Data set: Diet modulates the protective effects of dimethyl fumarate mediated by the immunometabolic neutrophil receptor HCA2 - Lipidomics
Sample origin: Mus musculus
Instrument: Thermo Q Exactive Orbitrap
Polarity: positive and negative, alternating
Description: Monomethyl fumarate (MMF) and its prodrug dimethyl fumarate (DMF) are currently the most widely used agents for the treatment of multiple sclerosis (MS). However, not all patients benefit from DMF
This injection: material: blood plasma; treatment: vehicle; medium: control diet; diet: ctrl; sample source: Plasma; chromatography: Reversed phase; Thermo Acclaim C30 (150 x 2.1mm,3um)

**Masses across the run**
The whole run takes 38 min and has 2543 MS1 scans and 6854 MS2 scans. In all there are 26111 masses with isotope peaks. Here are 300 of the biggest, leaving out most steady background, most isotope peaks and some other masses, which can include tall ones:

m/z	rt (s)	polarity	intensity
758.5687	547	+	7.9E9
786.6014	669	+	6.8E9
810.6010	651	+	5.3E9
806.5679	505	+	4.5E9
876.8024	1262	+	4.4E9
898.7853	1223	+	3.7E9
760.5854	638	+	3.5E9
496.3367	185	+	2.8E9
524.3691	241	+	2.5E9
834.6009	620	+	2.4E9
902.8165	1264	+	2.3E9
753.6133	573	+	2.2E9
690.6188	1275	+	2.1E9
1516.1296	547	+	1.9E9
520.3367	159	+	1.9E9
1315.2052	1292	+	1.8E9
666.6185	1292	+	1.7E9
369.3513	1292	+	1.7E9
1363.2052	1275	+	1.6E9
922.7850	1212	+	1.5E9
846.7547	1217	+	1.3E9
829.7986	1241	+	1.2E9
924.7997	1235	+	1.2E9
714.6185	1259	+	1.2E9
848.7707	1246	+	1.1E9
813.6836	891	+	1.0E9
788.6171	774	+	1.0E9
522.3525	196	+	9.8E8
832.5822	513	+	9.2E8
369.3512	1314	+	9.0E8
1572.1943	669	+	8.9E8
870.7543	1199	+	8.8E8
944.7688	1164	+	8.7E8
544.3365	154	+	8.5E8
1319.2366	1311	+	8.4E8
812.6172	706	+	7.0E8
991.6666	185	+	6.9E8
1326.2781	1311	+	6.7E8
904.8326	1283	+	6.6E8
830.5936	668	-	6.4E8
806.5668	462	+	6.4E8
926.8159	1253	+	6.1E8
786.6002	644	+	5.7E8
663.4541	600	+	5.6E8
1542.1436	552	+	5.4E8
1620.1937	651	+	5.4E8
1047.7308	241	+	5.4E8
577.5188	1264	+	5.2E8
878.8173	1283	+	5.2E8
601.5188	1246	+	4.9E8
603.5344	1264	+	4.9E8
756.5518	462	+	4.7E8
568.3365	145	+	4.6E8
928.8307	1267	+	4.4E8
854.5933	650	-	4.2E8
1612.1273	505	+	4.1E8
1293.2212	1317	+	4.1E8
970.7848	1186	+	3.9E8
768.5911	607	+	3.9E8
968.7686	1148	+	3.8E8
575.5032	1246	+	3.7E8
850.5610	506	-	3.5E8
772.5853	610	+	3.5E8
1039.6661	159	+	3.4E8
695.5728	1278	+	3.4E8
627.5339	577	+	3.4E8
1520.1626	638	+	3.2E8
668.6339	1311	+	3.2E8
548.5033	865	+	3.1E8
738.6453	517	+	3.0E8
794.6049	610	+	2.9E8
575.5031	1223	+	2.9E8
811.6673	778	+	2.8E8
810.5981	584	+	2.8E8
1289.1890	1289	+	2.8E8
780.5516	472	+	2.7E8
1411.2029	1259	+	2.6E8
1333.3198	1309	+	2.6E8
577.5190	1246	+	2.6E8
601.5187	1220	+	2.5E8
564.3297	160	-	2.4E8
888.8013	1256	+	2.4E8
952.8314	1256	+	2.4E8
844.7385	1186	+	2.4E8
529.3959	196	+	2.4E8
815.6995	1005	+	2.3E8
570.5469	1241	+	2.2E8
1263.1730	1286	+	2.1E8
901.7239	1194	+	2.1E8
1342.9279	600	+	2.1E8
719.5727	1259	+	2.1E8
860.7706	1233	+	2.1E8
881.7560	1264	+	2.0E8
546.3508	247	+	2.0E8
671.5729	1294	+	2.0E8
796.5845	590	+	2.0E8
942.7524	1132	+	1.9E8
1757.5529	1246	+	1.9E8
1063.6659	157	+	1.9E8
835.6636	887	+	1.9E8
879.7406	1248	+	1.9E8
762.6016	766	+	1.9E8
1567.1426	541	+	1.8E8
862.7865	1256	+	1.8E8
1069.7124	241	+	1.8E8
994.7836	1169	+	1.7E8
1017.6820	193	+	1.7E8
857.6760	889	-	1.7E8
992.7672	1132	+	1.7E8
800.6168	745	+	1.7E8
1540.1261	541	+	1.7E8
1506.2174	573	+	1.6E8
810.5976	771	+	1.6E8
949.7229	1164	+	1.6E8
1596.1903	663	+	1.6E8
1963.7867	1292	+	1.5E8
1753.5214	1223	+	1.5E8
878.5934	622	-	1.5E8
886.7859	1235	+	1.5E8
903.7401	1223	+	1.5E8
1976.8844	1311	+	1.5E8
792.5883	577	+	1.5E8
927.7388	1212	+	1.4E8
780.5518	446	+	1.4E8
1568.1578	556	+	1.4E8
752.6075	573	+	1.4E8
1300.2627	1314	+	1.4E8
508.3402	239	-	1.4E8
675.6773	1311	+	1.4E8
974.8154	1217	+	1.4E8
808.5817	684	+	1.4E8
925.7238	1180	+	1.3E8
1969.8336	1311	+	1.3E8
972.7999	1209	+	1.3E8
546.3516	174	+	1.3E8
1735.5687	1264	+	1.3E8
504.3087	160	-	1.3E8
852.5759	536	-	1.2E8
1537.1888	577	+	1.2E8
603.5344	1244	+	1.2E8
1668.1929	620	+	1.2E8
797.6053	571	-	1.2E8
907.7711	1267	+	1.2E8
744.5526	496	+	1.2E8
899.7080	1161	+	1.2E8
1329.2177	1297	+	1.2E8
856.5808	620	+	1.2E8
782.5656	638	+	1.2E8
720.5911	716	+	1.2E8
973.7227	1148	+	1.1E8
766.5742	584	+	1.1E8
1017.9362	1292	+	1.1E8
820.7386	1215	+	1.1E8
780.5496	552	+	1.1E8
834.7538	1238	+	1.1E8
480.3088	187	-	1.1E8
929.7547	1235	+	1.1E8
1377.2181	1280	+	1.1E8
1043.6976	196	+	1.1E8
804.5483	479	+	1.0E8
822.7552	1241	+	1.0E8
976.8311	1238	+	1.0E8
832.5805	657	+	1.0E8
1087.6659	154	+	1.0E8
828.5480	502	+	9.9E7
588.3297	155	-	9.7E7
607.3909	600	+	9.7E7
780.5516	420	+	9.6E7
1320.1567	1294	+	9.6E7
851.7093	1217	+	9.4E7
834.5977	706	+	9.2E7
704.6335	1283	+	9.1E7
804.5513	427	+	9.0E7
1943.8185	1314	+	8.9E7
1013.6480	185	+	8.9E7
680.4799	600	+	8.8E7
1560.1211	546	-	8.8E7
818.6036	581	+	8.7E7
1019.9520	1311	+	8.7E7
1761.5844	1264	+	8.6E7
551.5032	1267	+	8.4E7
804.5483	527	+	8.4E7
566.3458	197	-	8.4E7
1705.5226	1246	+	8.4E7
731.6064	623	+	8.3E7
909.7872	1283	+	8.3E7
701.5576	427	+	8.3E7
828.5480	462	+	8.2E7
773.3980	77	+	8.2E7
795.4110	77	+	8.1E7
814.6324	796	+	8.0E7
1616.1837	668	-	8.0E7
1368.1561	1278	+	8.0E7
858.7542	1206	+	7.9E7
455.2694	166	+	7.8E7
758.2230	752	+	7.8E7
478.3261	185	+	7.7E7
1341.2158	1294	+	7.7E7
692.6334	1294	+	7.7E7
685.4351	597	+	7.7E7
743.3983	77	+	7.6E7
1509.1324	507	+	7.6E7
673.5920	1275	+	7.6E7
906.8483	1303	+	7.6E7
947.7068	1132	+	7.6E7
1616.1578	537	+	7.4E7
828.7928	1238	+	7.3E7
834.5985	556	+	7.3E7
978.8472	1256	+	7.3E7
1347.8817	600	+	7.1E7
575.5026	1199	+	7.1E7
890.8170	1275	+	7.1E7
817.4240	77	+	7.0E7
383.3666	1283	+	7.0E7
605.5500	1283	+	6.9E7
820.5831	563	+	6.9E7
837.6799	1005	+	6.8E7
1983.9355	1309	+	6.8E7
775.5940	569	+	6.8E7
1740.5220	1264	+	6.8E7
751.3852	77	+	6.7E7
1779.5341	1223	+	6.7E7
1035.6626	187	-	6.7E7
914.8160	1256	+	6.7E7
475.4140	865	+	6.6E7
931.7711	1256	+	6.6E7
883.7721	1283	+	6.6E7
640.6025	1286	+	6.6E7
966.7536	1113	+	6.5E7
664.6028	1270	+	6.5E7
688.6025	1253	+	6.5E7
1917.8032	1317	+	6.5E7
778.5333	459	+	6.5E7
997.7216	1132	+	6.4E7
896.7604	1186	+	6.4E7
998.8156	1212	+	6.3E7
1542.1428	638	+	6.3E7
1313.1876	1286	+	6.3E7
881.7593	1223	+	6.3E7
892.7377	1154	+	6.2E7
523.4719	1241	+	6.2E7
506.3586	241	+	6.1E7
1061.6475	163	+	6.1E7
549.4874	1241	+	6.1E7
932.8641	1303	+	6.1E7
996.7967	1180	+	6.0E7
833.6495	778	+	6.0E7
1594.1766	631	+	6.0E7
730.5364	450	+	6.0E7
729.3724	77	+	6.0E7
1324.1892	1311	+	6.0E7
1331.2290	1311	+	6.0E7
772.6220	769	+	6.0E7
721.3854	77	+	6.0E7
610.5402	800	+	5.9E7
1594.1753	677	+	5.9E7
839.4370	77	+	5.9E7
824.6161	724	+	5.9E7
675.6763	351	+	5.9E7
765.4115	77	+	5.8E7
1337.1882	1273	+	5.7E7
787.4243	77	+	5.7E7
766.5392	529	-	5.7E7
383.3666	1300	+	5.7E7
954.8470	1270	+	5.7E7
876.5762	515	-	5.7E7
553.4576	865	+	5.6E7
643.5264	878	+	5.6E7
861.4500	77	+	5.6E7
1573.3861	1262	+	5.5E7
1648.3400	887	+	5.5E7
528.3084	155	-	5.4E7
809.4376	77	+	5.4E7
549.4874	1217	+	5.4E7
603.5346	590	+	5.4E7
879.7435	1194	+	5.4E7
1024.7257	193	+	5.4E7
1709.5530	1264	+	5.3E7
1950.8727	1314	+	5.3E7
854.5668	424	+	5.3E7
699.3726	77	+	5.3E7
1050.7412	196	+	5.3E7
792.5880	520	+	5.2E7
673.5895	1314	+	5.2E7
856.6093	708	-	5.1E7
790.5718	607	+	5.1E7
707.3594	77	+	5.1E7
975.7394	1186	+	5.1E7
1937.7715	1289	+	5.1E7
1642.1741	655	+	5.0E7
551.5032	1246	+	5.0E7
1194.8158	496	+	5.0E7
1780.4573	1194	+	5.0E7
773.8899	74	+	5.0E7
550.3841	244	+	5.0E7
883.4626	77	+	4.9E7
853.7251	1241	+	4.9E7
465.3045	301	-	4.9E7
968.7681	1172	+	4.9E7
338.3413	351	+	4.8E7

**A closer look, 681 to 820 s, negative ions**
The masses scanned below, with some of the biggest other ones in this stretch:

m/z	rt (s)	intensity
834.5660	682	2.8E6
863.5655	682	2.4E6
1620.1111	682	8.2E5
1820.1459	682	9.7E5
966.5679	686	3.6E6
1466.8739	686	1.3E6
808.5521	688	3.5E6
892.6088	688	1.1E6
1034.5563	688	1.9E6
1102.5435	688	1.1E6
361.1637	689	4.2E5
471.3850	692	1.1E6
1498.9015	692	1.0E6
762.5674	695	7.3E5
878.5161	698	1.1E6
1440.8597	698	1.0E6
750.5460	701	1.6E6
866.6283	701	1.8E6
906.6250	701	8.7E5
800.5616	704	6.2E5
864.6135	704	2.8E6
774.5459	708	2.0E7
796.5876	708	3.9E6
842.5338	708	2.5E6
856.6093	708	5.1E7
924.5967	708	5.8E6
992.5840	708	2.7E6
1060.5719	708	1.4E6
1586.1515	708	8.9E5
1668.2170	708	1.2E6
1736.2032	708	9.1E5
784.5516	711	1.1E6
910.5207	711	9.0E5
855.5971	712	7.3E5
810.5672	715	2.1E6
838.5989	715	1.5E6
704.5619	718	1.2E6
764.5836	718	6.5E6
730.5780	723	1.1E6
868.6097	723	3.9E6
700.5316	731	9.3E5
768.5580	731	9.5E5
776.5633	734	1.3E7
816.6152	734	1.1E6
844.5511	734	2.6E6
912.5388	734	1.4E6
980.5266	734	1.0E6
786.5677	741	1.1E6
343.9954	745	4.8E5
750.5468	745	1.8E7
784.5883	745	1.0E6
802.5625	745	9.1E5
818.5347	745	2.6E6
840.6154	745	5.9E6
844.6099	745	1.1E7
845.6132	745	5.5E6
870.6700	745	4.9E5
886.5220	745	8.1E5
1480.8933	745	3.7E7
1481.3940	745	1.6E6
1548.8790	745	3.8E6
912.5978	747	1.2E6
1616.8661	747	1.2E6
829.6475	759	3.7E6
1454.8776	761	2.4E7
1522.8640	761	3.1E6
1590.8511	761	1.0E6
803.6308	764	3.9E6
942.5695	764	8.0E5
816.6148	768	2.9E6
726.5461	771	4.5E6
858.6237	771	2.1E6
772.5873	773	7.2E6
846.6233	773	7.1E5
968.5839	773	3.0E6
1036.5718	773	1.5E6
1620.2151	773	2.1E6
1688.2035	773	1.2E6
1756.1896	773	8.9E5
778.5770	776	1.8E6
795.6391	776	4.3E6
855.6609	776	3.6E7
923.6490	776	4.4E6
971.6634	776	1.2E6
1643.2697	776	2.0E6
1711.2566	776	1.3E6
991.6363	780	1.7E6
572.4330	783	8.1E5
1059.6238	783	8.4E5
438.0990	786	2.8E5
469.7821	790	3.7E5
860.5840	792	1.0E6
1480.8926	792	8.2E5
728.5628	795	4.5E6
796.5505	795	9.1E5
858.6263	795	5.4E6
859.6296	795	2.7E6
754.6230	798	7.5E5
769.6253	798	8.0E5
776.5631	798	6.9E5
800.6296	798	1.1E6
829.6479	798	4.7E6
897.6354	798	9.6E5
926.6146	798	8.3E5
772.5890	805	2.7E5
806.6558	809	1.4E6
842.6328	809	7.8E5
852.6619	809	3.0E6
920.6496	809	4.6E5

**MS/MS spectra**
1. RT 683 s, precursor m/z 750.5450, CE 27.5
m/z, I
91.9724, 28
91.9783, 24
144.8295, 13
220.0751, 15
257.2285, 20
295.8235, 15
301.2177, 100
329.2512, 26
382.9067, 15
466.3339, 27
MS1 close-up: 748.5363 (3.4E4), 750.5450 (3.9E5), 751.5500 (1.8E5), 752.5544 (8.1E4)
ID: Likely the lipid PE O-38:5 (C43H78NO7P, [M-H]-).
Annotated peaks:
466.3339 C23H49NO6P-
329.2512 C22H33O2-
301.2177 C20H29O2-
257.2285 C19H29-
220.0751 C8H15NO4P-

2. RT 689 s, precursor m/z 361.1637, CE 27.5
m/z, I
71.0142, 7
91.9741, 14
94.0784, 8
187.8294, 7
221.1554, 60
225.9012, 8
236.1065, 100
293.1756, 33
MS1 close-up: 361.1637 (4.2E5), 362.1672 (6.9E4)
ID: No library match. Candidate ion formulas, none certain: C20H25O6-, score 0.36. Fragments with one fitting formula: 71.0142 C3H3O2-.

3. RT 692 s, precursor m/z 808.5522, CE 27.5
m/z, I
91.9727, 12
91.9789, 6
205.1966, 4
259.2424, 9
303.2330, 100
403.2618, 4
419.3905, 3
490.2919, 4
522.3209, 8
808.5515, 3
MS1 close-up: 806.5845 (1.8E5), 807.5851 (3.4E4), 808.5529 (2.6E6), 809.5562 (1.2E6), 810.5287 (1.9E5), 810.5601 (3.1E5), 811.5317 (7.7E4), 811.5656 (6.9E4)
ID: C45H79NO9P-; most likely C45H80NO9P as [M-H]-. No structure assigned.
Possible structures for C45H80NO9P [M-H]- (probability):
CCCCCC=CCC=CCC=CCC=CCCCC(=O)OC(COC(C)=O)COP(=O)(O)OCCNC(=O)CCCCCCCCCCCCCCCCC 0.19
CCCCCC=CCC=CCC=CCC=CCCCC(=O)OCC(COP(=O)(O)OCCNC(=O)CCCCCCCCCCCCCCCCC)OC(C)=O 0.12
CCCCCC=CCC=CCC=CCC=CCCCC(=O)OCC(COP(=O)(O)OCCNC(=O)CCCCCCC)OC(=O)CCCCCCCCCCC 0.03
CCCCCC=CCC=CCC=CCC=CCCCC(=O)OCC(COP(=O)(O)OCCNC(=O)CCCCC)OC(=O)CCCCCCCCCCCCC 0.03
other 0.63
Annotated peaks:
808.5515 C45H79NO9P- (precursor)
522.3209 C25H49NO8P-
490.2919 C24H45NO7P-
303.2330 C20H31O2-
259.2424 C19H31-

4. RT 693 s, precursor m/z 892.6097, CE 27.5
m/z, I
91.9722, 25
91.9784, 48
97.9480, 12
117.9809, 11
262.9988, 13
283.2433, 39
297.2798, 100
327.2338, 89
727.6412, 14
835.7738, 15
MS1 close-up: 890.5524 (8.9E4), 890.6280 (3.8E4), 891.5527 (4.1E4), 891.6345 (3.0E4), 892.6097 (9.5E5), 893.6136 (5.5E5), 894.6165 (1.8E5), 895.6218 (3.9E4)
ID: Ion formula probably C50H87NO10P-.
Annotated peaks:
297.2798 C19H37O2-
283.2433 C21H31-

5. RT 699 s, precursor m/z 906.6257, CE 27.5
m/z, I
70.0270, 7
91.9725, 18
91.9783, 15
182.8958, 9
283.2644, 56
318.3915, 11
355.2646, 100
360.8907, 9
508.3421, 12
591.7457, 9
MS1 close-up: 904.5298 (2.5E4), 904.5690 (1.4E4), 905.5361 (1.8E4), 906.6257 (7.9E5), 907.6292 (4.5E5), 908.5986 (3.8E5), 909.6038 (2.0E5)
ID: Tentatively the lipid PC 42:6 (C50H88NO8P, [M+HCOO]-). This scan alone may not settle the call.
Annotated peaks:
283.2644 C18H35O2-

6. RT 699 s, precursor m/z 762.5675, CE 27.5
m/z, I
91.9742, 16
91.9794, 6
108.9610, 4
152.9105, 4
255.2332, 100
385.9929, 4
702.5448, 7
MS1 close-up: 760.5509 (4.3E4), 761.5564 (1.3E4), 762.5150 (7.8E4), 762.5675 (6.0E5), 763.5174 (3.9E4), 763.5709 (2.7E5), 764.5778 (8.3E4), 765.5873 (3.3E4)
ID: C41H81NO9P-; most likely C40H80NO7P as [M+HCOO]-. No structure assigned. Class: Glycerophospholipids.
Annotated peaks:
702.5448 C39H77NO7P- (loss of C2H4O2)
255.2332 C16H31O2-

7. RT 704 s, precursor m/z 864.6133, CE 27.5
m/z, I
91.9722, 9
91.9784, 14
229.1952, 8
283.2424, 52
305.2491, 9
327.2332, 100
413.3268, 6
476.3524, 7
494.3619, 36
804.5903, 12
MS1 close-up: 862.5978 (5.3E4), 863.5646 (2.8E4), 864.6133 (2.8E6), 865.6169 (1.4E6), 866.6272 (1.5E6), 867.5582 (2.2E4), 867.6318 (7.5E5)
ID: Tentatively the lipid PC O-40:6 (C48H86NO7P, [M+HCOO]-). This scan alone may not settle the call.
Annotated peaks:
804.5903 C47H83NO7P- (loss of C2H4O2)
476.3524 C25H51NO5P-
413.3268 C24H45O5-
305.2491 C20H33O2-
283.2424 C21H31-
229.1952 C17H25-

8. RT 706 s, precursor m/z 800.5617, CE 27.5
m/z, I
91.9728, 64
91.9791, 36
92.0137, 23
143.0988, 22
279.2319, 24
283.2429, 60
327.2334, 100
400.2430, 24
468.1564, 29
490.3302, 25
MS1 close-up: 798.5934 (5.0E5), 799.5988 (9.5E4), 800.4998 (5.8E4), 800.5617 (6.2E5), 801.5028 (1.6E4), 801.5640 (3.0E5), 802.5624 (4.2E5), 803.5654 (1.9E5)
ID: Likely the lipid PE O-42:8 (C47H80NO7P, [M-H]-).
Annotated peaks:
490.3302 C25H49NO6P-
283.2429 C21H31-
279.2319 C18H31O2-

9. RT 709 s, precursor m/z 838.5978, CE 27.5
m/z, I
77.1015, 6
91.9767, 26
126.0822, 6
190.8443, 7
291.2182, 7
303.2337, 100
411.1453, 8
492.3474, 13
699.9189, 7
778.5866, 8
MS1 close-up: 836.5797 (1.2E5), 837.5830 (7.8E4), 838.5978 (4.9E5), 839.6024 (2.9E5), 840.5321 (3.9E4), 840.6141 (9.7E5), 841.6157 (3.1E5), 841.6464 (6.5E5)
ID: C47H85NO9P-; most likely C46H84NO7P as [M+HCOO]-. No structure assigned.
Annotated peaks:
492.3474 C25H51NO6P-
303.2337 C20H31O2-
291.2182 C15H31O5-

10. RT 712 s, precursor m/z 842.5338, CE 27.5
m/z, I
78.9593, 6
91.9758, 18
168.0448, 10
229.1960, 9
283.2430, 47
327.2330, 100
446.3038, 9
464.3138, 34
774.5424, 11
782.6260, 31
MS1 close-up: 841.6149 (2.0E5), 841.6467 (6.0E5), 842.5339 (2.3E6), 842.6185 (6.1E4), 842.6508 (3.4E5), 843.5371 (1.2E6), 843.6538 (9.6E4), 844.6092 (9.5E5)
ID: Likely the lipid PE O-40:7 (C45H78NO7P, [M-H+HCOONa]-). This ion alone may not settle the call.
Annotated peaks:
78.9593 O3P-

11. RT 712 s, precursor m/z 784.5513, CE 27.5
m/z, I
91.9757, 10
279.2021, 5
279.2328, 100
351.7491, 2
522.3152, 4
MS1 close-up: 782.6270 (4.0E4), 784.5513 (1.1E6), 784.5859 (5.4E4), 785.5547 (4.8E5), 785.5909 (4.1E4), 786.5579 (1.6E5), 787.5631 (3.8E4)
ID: [M-H]- of C43H80NO9P; a weak lead is CCCCCC=CCC=CCCCCCCCC(=O)OC(COC(=O)CCCCCCCCCCCCCCC)COP(=O)(O)OCCNC(=O)CCC or something close to it.
Possible structures for C43H80NO9P [M-H]- (probability):
CCCCCC=CCC=CCCCCCCCC(=O)OC(COC(=O)CCCCCCCCCCCCCCC)COP(=O)(O)OCCNC(=O)CCC 0.06
CCCCCC=CCC=CCCCCCCCC(=O)OC(COC(C)=O)COP(=O)(O)OCCNC(=O)CCCCCCCCCCCCCCCCC 0.06
CCCCCC=CCC=CCCCCCCCC(=O)OCC(COP(=O)(O)OCCNC(=O)CCCCCCCCCCCCCCCCC)OC(C)=O 0.04
other 0.84
Annotated peaks:
279.2328 C18H31O2-

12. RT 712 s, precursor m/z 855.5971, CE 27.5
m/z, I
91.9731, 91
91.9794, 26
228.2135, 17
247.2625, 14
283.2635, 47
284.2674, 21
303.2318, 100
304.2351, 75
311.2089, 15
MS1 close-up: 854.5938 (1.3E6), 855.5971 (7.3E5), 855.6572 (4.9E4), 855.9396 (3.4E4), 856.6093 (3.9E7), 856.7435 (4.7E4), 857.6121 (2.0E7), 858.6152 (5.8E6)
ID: [M+HCOO]- of PC 38:4, C46H84NO8P. What was isolated is the M+1 isotope of that ion.

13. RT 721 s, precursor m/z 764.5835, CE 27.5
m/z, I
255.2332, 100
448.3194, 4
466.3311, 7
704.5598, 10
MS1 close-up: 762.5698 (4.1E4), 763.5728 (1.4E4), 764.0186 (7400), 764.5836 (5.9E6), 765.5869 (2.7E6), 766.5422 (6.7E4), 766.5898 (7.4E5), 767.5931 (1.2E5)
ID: C41H83NO9P-; most likely C40H82NO7P as [M+HCOO]-. No structure assigned. Class: Glycerophospholipids.
Annotated peaks:
704.5598 C39H79NO7P- (loss of C2H4O2)
466.3311 C23H49NO6P-
255.2332 C16H31O2-

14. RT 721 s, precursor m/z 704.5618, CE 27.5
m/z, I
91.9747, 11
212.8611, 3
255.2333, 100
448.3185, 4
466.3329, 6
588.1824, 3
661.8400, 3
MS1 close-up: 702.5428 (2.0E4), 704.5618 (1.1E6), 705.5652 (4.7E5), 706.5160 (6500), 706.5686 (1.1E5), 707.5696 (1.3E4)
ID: Comes out with scan 13, whose fragments include this mass, so it may be a piece broken off in the ion source. From this scan alone: C39H79NO7P-; most likely C39H80NO7P as [M-H]-. No structure assigned. Class: Glycerophospholipids.
Annotated peaks:
466.3329 C23H49NO6P-
255.2333 C16H31O2-

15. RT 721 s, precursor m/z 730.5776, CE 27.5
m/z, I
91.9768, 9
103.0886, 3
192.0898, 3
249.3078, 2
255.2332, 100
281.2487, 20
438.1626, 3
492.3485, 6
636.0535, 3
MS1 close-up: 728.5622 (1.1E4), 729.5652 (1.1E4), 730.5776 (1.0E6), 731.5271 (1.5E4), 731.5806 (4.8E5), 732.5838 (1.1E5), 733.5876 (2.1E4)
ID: C41H81NO7P-; most likely C41H82NO7P as [M-H]-. No structure assigned.
Annotated peaks:
492.3485 C25H51NO6P-
281.2487 C18H33O2-
255.2332 C16H31O2-

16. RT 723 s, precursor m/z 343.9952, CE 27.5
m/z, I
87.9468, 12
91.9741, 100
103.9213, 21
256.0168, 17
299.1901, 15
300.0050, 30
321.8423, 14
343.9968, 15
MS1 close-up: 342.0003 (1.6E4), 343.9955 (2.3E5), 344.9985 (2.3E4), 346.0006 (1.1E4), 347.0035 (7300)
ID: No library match. Candidate ion formulas, none certain: C7H11N3O9PS-, score 0.19. Mass differences fit CO2 to 300.0050.

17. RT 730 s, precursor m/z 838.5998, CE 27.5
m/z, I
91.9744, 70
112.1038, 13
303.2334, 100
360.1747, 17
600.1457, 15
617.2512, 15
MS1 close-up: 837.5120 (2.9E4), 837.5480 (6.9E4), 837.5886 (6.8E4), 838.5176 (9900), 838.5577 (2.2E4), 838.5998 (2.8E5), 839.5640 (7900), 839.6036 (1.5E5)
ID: Tentatively the lipid PC O-38:5 (C46H84NO7P, [M+HCOO]-).
Annotated peaks:
303.2334 C20H31O2-

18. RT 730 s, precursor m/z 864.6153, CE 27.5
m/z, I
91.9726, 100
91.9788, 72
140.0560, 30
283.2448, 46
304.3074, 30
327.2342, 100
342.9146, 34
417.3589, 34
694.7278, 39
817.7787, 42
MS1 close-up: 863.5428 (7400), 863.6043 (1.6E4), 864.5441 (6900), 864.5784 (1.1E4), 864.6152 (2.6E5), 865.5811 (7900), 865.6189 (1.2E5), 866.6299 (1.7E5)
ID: Tentatively the lipid PC O-40:6 (C48H86NO7P, [M+HCOO]-). Some main peaks are unassigned, so the spectrum may be mixed.

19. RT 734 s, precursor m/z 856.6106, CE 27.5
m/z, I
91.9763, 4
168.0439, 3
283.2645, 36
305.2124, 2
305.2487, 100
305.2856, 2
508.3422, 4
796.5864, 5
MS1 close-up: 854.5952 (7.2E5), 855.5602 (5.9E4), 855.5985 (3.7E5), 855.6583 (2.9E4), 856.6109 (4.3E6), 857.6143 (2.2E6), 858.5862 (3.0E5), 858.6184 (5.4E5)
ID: phosphatidylcholine; PC 18:0_20:3; C46H86NO8P; [M+HCOO]-.
Annotated peaks:
796.5864 C45H83NO8P- (loss of C2H4O2)
305.2487 C20H33O2-
283.2645 C18H35O2-

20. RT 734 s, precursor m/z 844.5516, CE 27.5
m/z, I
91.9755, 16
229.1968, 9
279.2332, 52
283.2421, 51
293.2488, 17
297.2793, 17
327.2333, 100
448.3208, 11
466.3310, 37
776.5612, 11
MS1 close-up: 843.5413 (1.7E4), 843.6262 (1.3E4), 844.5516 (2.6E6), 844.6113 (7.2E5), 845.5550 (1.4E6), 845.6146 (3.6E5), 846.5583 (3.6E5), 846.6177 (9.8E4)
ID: Tentatively the lipid PE O-40:6 (C45H80NO7P, [M-H+HCOONa]-). This ion alone may not settle the call.
Annotated peaks:
297.2793 C19H37O2-
229.1968 C17H25-

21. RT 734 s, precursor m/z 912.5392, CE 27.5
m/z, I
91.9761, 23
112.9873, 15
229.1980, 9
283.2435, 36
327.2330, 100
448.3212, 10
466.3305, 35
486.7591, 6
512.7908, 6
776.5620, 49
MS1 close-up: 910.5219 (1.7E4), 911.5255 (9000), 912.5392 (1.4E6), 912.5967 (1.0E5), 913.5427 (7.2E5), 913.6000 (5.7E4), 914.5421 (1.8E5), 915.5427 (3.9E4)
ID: Likely the lipid PC 42:11;O (C50H78NO9P, [M+HCOO]-).
Annotated peaks:
466.3305 C23H49NO6P-
283.2435 C21H31-
229.1980 C17H25-
112.9873 C4HO4-

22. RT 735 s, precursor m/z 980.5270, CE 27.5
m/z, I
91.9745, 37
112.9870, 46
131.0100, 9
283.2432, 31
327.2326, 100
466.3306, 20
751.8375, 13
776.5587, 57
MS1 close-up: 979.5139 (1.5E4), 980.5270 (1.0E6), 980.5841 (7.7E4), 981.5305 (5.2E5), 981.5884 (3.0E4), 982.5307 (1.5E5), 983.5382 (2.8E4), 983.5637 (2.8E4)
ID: Elutes with scan 21, and the two masses fit one molecule, C50H78NO9P, as [M+HCOO]- there and [M+HCOO+HCOONa]- here. The ion is then C52H80NNaO13P-.
Annotated peaks:
112.9870 C2H2NaO4-

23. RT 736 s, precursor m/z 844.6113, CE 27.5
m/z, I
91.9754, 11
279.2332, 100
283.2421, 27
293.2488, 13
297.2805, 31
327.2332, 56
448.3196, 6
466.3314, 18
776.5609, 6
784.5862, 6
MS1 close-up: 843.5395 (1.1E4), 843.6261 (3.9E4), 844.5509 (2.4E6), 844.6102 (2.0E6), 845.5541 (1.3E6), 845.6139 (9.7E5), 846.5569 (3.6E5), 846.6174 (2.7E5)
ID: C46H87NO10P-; most likely C45H86NO8P as [M+HCOO]-. No structure assigned. Class: Glycerophospholipids. This scan alone may not settle the call. The spectrum may be mixed.
Annotated peaks:
784.5862 C44H83NO8P- (loss of C2H4O2)
776.5609 C45H79NO7P-
466.3314 C23H49NO6P-
448.3196 C23H47NO5P-
297.2805 C19H37O2-
293.2488 C19H33O2-
283.2421 C21H31-
279.2332 C18H31O2-

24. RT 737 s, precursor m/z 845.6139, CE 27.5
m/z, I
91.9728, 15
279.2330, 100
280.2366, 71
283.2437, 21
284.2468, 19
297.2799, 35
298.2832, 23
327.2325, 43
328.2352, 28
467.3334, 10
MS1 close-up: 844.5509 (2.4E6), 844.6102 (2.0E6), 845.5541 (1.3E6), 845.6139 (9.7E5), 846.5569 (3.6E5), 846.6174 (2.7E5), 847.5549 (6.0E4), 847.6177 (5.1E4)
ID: Ion formula probably C46H87NO10P-. The spectrum may be mixed.

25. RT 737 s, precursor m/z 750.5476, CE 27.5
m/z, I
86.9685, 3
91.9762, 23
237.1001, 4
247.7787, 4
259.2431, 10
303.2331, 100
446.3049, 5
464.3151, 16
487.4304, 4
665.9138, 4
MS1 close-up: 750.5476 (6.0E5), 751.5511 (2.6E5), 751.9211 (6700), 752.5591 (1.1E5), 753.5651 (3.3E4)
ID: C43H77NO7P-; most likely C43H78NO7P as [M-H]-. No structure assigned.
Annotated peaks:
487.4304 C29H60O3P-
464.3151 C23H47NO6P-
446.3049 C23H45NO5P-
303.2331 C20H31O2-
259.2431 C19H31-

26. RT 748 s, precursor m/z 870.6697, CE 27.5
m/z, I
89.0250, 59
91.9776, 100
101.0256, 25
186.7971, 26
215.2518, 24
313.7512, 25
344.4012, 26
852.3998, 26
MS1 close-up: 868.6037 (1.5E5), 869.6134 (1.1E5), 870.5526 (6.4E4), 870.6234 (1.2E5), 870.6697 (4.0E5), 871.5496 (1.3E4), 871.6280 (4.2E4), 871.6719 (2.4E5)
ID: Ion formula probably C49H92NO11-. Some main peaks are unassigned, so the spectrum may be mixed.

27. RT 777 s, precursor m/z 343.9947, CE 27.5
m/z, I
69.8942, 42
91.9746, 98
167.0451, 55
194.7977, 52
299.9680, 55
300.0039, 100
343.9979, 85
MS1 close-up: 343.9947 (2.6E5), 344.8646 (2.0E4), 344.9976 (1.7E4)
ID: Likely inorganic or metal-containing ion.

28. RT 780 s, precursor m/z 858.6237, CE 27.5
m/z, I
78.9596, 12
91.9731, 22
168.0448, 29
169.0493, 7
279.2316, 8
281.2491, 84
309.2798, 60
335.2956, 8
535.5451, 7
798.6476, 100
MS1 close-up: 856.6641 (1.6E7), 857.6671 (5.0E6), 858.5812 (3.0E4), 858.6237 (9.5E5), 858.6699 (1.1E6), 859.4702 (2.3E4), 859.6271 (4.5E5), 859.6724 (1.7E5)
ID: Ion formula C47H89NO10P-; adduct and structure open. The spectrum may be mixed.
Annotated peaks:
535.5451 C36H71O2-
335.2956 C22H39O2-
309.2798 C20H37O2-
281.2491 C18H33O2-
78.9596 O3P-

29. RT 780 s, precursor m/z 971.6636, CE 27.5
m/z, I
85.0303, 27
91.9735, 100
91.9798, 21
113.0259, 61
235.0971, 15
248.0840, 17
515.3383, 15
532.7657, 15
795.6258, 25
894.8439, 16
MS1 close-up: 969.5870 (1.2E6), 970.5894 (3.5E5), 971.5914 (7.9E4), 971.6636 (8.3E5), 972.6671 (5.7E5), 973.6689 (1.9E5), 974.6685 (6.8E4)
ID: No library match. No formula scored well. Fragments with one fitting formula: 113.0259 C5H5O3-, 85.0303 C4H5O2-. Possible markers: 113.0259 (hexuronic acid or hexose fragment).

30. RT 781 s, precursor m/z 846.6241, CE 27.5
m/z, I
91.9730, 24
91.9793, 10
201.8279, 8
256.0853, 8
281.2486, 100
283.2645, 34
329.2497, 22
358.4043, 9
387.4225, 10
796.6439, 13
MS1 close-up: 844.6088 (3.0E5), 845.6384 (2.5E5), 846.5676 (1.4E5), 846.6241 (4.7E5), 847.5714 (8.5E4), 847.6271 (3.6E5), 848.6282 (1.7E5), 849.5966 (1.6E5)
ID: C46H89NO10P-; most likely C44H86NO8P as [M+CH3COO]-. No structure assigned. This scan alone may not settle the call.
Annotated peaks:
329.2497 C22H33O2-
283.2645 C18H35O2-
281.2486 C18H33O2-
256.0853 C11H14NO6-

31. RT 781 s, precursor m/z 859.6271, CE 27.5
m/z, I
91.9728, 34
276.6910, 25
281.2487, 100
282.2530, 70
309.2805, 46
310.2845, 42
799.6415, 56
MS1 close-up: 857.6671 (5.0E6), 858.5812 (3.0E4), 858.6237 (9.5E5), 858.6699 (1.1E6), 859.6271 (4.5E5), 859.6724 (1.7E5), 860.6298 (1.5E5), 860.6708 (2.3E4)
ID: Ion formula C47H89NO10P-; adduct and structure open. What was isolated is the M+1 isotope of that ion.

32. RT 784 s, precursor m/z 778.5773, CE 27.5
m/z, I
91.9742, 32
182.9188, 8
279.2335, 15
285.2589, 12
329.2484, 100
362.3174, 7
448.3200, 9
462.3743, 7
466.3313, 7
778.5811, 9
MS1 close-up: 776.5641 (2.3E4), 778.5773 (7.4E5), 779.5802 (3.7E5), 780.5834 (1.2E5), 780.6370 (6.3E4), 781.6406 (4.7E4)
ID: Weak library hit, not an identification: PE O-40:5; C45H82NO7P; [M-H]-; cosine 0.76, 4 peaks. No formula scored well.

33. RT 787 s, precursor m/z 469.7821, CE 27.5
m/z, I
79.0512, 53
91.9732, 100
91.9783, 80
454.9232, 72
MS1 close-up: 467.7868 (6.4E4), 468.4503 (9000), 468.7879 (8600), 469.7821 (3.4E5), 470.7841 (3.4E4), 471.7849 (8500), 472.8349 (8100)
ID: Likely inorganic or metal-containing ion.

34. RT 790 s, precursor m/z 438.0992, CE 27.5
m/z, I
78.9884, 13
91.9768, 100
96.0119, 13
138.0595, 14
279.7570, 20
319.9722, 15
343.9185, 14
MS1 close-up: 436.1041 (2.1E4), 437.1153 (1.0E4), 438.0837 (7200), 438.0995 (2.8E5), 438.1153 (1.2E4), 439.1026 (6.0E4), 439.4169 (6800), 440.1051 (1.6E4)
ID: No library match. Candidate ion formulas, none certain: C24H21FNO2S2-, score 0.47.

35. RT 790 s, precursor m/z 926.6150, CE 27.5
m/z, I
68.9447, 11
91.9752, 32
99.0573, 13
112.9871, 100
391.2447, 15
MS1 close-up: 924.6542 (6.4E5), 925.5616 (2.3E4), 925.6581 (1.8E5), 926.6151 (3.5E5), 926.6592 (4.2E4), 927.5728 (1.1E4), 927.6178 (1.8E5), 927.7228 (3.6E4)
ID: Ion formula probably C48H90NNaO12P-. This ion alone may not settle the call.
Annotated peaks:
112.9871 C2H2NaO4-

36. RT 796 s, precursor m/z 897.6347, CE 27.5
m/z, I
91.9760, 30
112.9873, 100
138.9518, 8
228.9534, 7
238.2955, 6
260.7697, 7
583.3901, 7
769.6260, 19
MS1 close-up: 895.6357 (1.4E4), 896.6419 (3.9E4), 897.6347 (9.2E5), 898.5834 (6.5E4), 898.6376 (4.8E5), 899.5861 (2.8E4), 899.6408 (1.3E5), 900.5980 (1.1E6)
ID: Ion formula probably C47H91N2NaO10P-. This ion alone may not settle the call.
Annotated peaks:
112.9873 C4HO4-

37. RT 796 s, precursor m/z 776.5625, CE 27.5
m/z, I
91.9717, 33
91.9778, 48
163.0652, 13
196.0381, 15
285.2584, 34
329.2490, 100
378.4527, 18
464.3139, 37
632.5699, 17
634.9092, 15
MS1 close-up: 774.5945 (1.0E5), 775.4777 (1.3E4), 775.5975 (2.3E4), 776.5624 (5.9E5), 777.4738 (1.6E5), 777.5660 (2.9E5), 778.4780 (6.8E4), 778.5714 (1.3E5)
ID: C45H79NO7P-; most likely C45H80NO7P as [M-H]-. No structure assigned.
Annotated peaks:
464.3139 C23H47NO6P-
329.2490 C22H33O2-
285.2584 C21H33-
196.0381 C5H11NO5P-
163.0652 C9H9NO2-•

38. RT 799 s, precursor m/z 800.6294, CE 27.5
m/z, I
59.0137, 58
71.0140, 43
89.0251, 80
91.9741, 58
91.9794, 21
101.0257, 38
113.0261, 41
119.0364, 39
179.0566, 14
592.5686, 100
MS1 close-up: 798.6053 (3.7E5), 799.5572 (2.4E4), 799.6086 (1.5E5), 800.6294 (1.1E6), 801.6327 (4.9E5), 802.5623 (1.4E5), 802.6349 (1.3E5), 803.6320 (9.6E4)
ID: Ion formula probably C45H86NO10-.
Annotated peaks:
592.5686 C38H74NO3-
179.0566 C6H11O6-
119.0364 C4H7O4-
101.0257 C4H5O3-
89.0251 C3H5O3-
71.0140 C3H3O2-
59.0137 C2H3O2-

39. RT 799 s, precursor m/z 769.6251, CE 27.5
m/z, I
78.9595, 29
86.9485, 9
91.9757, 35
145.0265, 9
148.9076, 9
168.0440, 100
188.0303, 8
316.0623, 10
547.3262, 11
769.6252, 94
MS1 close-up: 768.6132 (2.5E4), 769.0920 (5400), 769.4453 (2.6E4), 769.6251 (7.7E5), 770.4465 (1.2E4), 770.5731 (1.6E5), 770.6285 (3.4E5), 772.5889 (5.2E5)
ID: Comes out with scan 36, which has this ion among its fragments, so it may be a piece broken off in the ion source. Without that clue: Tentatively the lipid SM 39:2;O2 (C44H87N2O6P, [M-H]-).
Annotated peaks:
769.6252 C44H86N2O6P- (precursor)
168.0440 C4H11NO4P-
78.9595 O3P-

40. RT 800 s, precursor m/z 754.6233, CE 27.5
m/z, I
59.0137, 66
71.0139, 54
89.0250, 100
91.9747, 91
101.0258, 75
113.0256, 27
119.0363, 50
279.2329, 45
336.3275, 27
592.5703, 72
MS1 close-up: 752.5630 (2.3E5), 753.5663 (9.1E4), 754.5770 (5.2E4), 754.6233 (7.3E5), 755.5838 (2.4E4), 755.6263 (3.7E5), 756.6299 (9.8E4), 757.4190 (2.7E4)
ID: [M-H]- of HexCer 38:1;O2, C44H85NO8.
Annotated peaks:
592.5703 C38H74NO3-
336.3275 C22H42NO-
279.2329 C18H31O2-
119.0363 C4H7O4-
113.0256 C5H5O3-
101.0258 C4H5O3-
89.0250 C3H5O3-
71.0139 C3H3O2-
59.0137 C2H3O2-

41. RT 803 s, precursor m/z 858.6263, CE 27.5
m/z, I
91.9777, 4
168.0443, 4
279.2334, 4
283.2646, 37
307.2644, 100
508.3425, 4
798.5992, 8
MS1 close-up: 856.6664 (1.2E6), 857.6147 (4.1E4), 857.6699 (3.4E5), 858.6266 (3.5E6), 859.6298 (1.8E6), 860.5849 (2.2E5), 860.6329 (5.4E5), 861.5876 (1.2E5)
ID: phosphatidylcholine; PC 18:0_20:2; C46H88NO8P; [M+HCOO]-. Chain lengths come from the fragments; sn-positions and double-bond positions are open.
Annotated peaks:
798.5992 C45H85NO8P- (loss of C2H4O2)
508.3425 C25H51NO7P-
307.2644 C20H35O2-
283.2646 C18H35O2-

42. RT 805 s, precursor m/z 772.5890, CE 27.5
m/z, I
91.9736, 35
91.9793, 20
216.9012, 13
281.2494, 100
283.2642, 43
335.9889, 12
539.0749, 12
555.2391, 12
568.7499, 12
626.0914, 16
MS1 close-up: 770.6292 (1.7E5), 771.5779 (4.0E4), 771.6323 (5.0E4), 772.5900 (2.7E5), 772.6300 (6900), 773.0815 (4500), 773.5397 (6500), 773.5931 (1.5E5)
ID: Likely the lipid PE 38:1 (C43H84NO8P, [M-H]-). This scan alone may not settle the call.
Annotated peaks:
283.2642 C18H35O2-
281.2494 C18H33O2-

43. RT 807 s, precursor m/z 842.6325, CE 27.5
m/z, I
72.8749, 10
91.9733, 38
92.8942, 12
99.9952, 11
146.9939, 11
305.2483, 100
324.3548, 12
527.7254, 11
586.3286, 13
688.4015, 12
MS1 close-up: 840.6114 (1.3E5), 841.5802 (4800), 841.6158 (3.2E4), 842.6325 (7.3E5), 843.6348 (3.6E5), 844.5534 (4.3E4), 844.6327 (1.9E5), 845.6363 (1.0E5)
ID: Likely the lipid HexCer 42:3;O2 (C48H89NO8, [M+Cl]-). This ion alone may not settle the call.
Annotated peaks:
586.3286 C31H51ClO8-•
305.2483 C20H33O2-
146.9939 C4H3O6-
99.9952 C4H3ClN-

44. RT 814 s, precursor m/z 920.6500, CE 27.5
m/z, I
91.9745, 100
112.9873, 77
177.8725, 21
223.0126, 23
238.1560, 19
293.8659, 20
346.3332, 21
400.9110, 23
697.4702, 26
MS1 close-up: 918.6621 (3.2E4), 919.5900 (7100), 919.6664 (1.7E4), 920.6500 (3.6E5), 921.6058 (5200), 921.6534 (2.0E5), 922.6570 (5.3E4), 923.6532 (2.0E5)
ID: Comes out with scan 43, and together they fit one molecule, C48H89NO8, as [M+Cl]- there and [M+CF3COO]- here. Likely the lipid HexCer 42:3;O2 (C48H89NO8, [M+CF3COO]-). This ion alone may not settle the call.
Annotated peaks:
346.3332 C20H44NO3-
112.9873 C4HO4-

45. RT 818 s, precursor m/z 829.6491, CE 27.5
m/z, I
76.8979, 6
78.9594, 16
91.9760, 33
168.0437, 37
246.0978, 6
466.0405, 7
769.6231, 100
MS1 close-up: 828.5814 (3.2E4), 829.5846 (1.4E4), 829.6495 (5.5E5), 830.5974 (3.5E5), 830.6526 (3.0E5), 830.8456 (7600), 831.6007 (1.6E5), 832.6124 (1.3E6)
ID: Likely the lipid SM 40:2;O2 (C45H89N2O6P, [M+HCOO]-).
Annotated peaks:
769.6231 C44H86N2O6P- (loss of C2H4O2)
168.0437 C4H11NO4P-
78.9594 O3P-

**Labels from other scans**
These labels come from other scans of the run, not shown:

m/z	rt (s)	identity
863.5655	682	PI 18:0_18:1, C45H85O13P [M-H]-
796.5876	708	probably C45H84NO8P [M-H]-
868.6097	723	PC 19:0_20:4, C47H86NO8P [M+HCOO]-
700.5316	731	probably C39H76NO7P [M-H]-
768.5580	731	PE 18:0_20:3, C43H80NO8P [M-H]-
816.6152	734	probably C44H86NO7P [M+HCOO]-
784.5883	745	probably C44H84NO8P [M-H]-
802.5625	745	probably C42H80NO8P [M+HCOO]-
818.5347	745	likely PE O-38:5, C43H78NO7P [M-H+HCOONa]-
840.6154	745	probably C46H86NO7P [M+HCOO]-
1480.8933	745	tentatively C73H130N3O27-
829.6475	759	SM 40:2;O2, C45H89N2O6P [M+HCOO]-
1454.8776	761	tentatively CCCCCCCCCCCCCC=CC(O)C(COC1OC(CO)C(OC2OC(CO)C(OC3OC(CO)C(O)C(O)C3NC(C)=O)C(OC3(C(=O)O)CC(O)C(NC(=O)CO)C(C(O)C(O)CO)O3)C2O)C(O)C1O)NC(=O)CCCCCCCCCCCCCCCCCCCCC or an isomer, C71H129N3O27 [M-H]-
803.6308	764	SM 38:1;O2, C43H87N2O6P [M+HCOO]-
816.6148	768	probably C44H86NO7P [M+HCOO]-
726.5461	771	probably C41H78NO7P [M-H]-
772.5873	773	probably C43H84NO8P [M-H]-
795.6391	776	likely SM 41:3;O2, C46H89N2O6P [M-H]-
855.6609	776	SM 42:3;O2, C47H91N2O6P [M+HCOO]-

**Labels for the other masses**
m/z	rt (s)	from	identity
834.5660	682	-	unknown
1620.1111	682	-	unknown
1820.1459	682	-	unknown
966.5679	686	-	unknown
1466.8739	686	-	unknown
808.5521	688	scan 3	probably C45H80NO9P [M-H]-
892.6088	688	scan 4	tentatively C50H87NO10P-
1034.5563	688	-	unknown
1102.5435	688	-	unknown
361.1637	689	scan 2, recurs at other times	unknown (perhaps background, or a peak's tail)
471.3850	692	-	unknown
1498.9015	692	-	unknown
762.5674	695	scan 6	probably C40H80NO7P [M+HCOO]-
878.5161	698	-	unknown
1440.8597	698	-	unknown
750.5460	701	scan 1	likely PE O-38:5, C43H78NO7P [M-H]-
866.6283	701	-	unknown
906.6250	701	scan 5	tentatively PC 42:6, C50H88NO8P [M+HCOO]-
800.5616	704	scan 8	likely PE O-42:8, C47H80NO7P [M-H]-
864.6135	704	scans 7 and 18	tentatively PC O-40:6, C48H86NO7P [M+HCOO]-
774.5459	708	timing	probably [M-H]- of the molecule that gives 842.5338 (likely PE O-40:7)
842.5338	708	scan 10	likely PE O-40:7, C45H78NO7P [M-H+HCOONa]-
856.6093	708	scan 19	PC 18:0_20:3, C46H86NO8P [M+HCOO]-
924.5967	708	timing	probably [M+HCOO+HCOONa]- of the molecule that gives 856.6093 (PC 18:0_20:3)
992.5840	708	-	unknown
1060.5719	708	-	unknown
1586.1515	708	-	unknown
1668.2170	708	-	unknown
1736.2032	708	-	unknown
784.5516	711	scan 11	tentatively CCCCCC=CCC=CCCCCCCCC(=O)OC(COC(=O)CCCCCCCCCCCCCCC)COP(=O)(O)OCCNC(=O)CCC or an isomer, C43H80NO9P [M-H]-
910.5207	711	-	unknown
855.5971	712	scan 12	perhaps an isotope peak of C47H85NO10P-
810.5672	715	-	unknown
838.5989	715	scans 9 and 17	tentatively PC O-38:5, C46H84NO7P [M+HCOO]-
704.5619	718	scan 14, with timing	C39H79NO7P-, probably an in-source fragment of the molecule that gives 764.5836 (C40H82NO7P)
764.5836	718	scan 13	probably C40H82NO7P [M+HCOO]-
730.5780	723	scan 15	probably C41H82NO7P [M-H]-
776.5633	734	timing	probably [M-H]- of the molecule that gives 844.5511 (tentatively PE O-40:6)
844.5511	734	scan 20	tentatively PE O-40:6, C45H80NO7P [M-H+HCOONa]-
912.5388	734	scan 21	likely PC 42:11;O, C50H78NO9P [M+HCOO]-
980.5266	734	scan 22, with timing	probably [M+HCOO+HCOONa]- of the molecule that gives 912.5388 (likely PC 42:11;O)
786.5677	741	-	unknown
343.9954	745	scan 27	probably an inorganic or metal-containing ion
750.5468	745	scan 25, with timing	probably [M-H]- of the molecule that gives 818.5347 (likely PE O-38:5)
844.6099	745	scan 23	probably C45H86NO8P [M+HCOO]- (the spectrum may be mixed)
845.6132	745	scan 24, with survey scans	probably an isotope peak of 844.6099
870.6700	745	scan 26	tentatively C49H92NO11- (the spectrum may be mixed)
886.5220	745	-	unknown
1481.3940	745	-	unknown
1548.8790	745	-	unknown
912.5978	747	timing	probably [M+HCOO+HCOONa]- of the molecule that gives 844.6099 (C45H86NO8P)
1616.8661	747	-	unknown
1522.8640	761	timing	probably [M-H+HCOONa]- of the molecule that gives 1454.8776 (C71H129N3O27)
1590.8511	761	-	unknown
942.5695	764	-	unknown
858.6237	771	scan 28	C47H89NO10P- (the spectrum may be mixed)
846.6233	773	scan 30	probably C44H86NO8P [M+CH3COO]-
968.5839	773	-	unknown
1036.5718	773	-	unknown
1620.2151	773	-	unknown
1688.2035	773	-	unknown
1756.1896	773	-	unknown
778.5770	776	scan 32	unknown
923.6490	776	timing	probably [M+HCOO+HCOONa]- of the molecule that gives 855.6609 (SM 42:3;O2)
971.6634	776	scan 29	unknown
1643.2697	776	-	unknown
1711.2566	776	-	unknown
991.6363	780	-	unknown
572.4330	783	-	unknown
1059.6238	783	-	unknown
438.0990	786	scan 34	unknown
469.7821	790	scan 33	probably an inorganic or metal-containing ion
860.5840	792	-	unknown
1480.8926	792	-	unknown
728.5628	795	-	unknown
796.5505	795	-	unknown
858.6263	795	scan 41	PC 18:0_20:2, C46H88NO8P [M+HCOO]-
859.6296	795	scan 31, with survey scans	probably an isotope peak of 858.6263
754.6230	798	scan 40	HexCer 38:1;O2, C44H85NO8 [M-H]-
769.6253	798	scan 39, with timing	tentatively SM 39:2;O2, C44H87N2O6P [M-H]-, though it may just be an in-source fragment of the molecule that gives 829.6479 (likely SM 40:2;O2)
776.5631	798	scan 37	probably C45H80NO7P [M-H]-
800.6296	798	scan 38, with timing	probably [M+HCOO]- of the molecule that gives 754.6230 (HexCer 38:1;O2)
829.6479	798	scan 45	likely SM 40:2;O2, C45H89N2O6P [M+HCOO]-
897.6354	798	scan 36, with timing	probably [M+HCOO+HCOONa]- of the molecule that gives 829.6479 (likely SM 40:2;O2)
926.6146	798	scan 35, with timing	probably [M+HCOO+HCOONa]- of the molecule that gives 858.6263 (PC 18:0_20:2)
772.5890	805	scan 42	likely PE 38:1, C43H84NO8P [M-H]-
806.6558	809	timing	probably [M-H]- of the molecule that gives 842.6328 (likely HexCer 42:3;O2)
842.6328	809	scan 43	likely HexCer 42:3;O2, C48H89NO8 [M+Cl]-
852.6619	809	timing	probably [M+HCOO]- of the molecule that gives 842.6328 (likely HexCer 42:3;O2)
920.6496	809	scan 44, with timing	probably [M+CF3COO]- of the molecule that gives 842.6328 (likely HexCer 42:3;O2)

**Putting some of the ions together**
- At 708 s, 2 masses probably come from one molecule, PC 18:0_20:3 (C46H86NO8P): 856.6093 [M+HCOO]- and 924.5967 [M+HCOO+HCOONa]-.
- At 708 s, 2 masses probably come from one molecule, likely PE O-40:7 (C45H78NO7P): 842.5338 [M-H+HCOONa]- and 774.5459 [M-H]-.
- At 718 s, 2 masses probably come from one molecule, C40H82NO7P: 764.5836 [M+HCOO]- and 704.5619 fragment.
- At 734 s, 2 masses probably come from one molecule, likely PC 42:11;O (C50H78NO9P): 912.5388 [M+HCOO]- and 980.5266 [M+HCOO+HCOONa]-.
- At 734 s, 2 masses probably come from one molecule, tentatively PE O-40:6 (C45H80NO7P): 844.5511 [M-H+HCOONa]- and 776.5633 [M-H]-.
- At 745 s, 2 masses probably come from one molecule, likely PE O-38:5 (C43H78NO7P): 818.5347 [M-H+HCOONa]- and 750.5468 [M-H]-.
- At 745 s, 2 masses probably come from one molecule, C45H86NO8P: 844.6099 [M+HCOO]- and 912.5978 [M+HCOO+HCOONa]-.
- At 761 s, 2 masses probably come from one molecule, tentatively CCCCCCCCCCCCCC=CC(O)C(COC1OC(CO)C(OC2OC(CO)C(OC3OC(CO)C(O)C(O)C3NC(C)=O)C(OC3(C(=O)O)CC(O)C(NC(=O)CO)C(C(O)C(O)CO)O3)C2O)C(O)C1O)NC(=O)CCCCCCCCCCCCCCCCCCCCC or an isomer (C71H129N3O27): 1454.8776 [M-H]- and 1522.8640 [M-H+HCOONa]-.
- At 776 s, 2 masses probably come from one molecule, SM 42:3;O2 (C47H91N2O6P): 855.6609 [M+HCOO]- and 923.6490 [M+HCOO+HCOONa]-.
- At 795 s, 2 masses probably come from one molecule, PC 18:0_20:2 (C46H88NO8P): 858.6263 [M+HCOO]- and 926.6146 [M+HCOO+HCOONa]-.
- At 798 s, 2 masses probably come from one molecule, likely SM 40:2;O2 (C45H89N2O6P): 829.6479 [M+HCOO]- and 897.6354 [M+HCOO+HCOONa]-.
- At 798 s, 2 masses probably come from one molecule, HexCer 38:1;O2 (C44H85NO8): 754.6230 [M-H]- and 800.6296 [M+HCOO]-.
- At 809 s, 4 masses probably come from one molecule, likely HexCer 42:3;O2 (C48H89NO8): 842.6328 [M+Cl]-, 806.6558 [M-H]-, 852.6619 [M+HCOO]- and 920.6496 [M+CF3COO]-.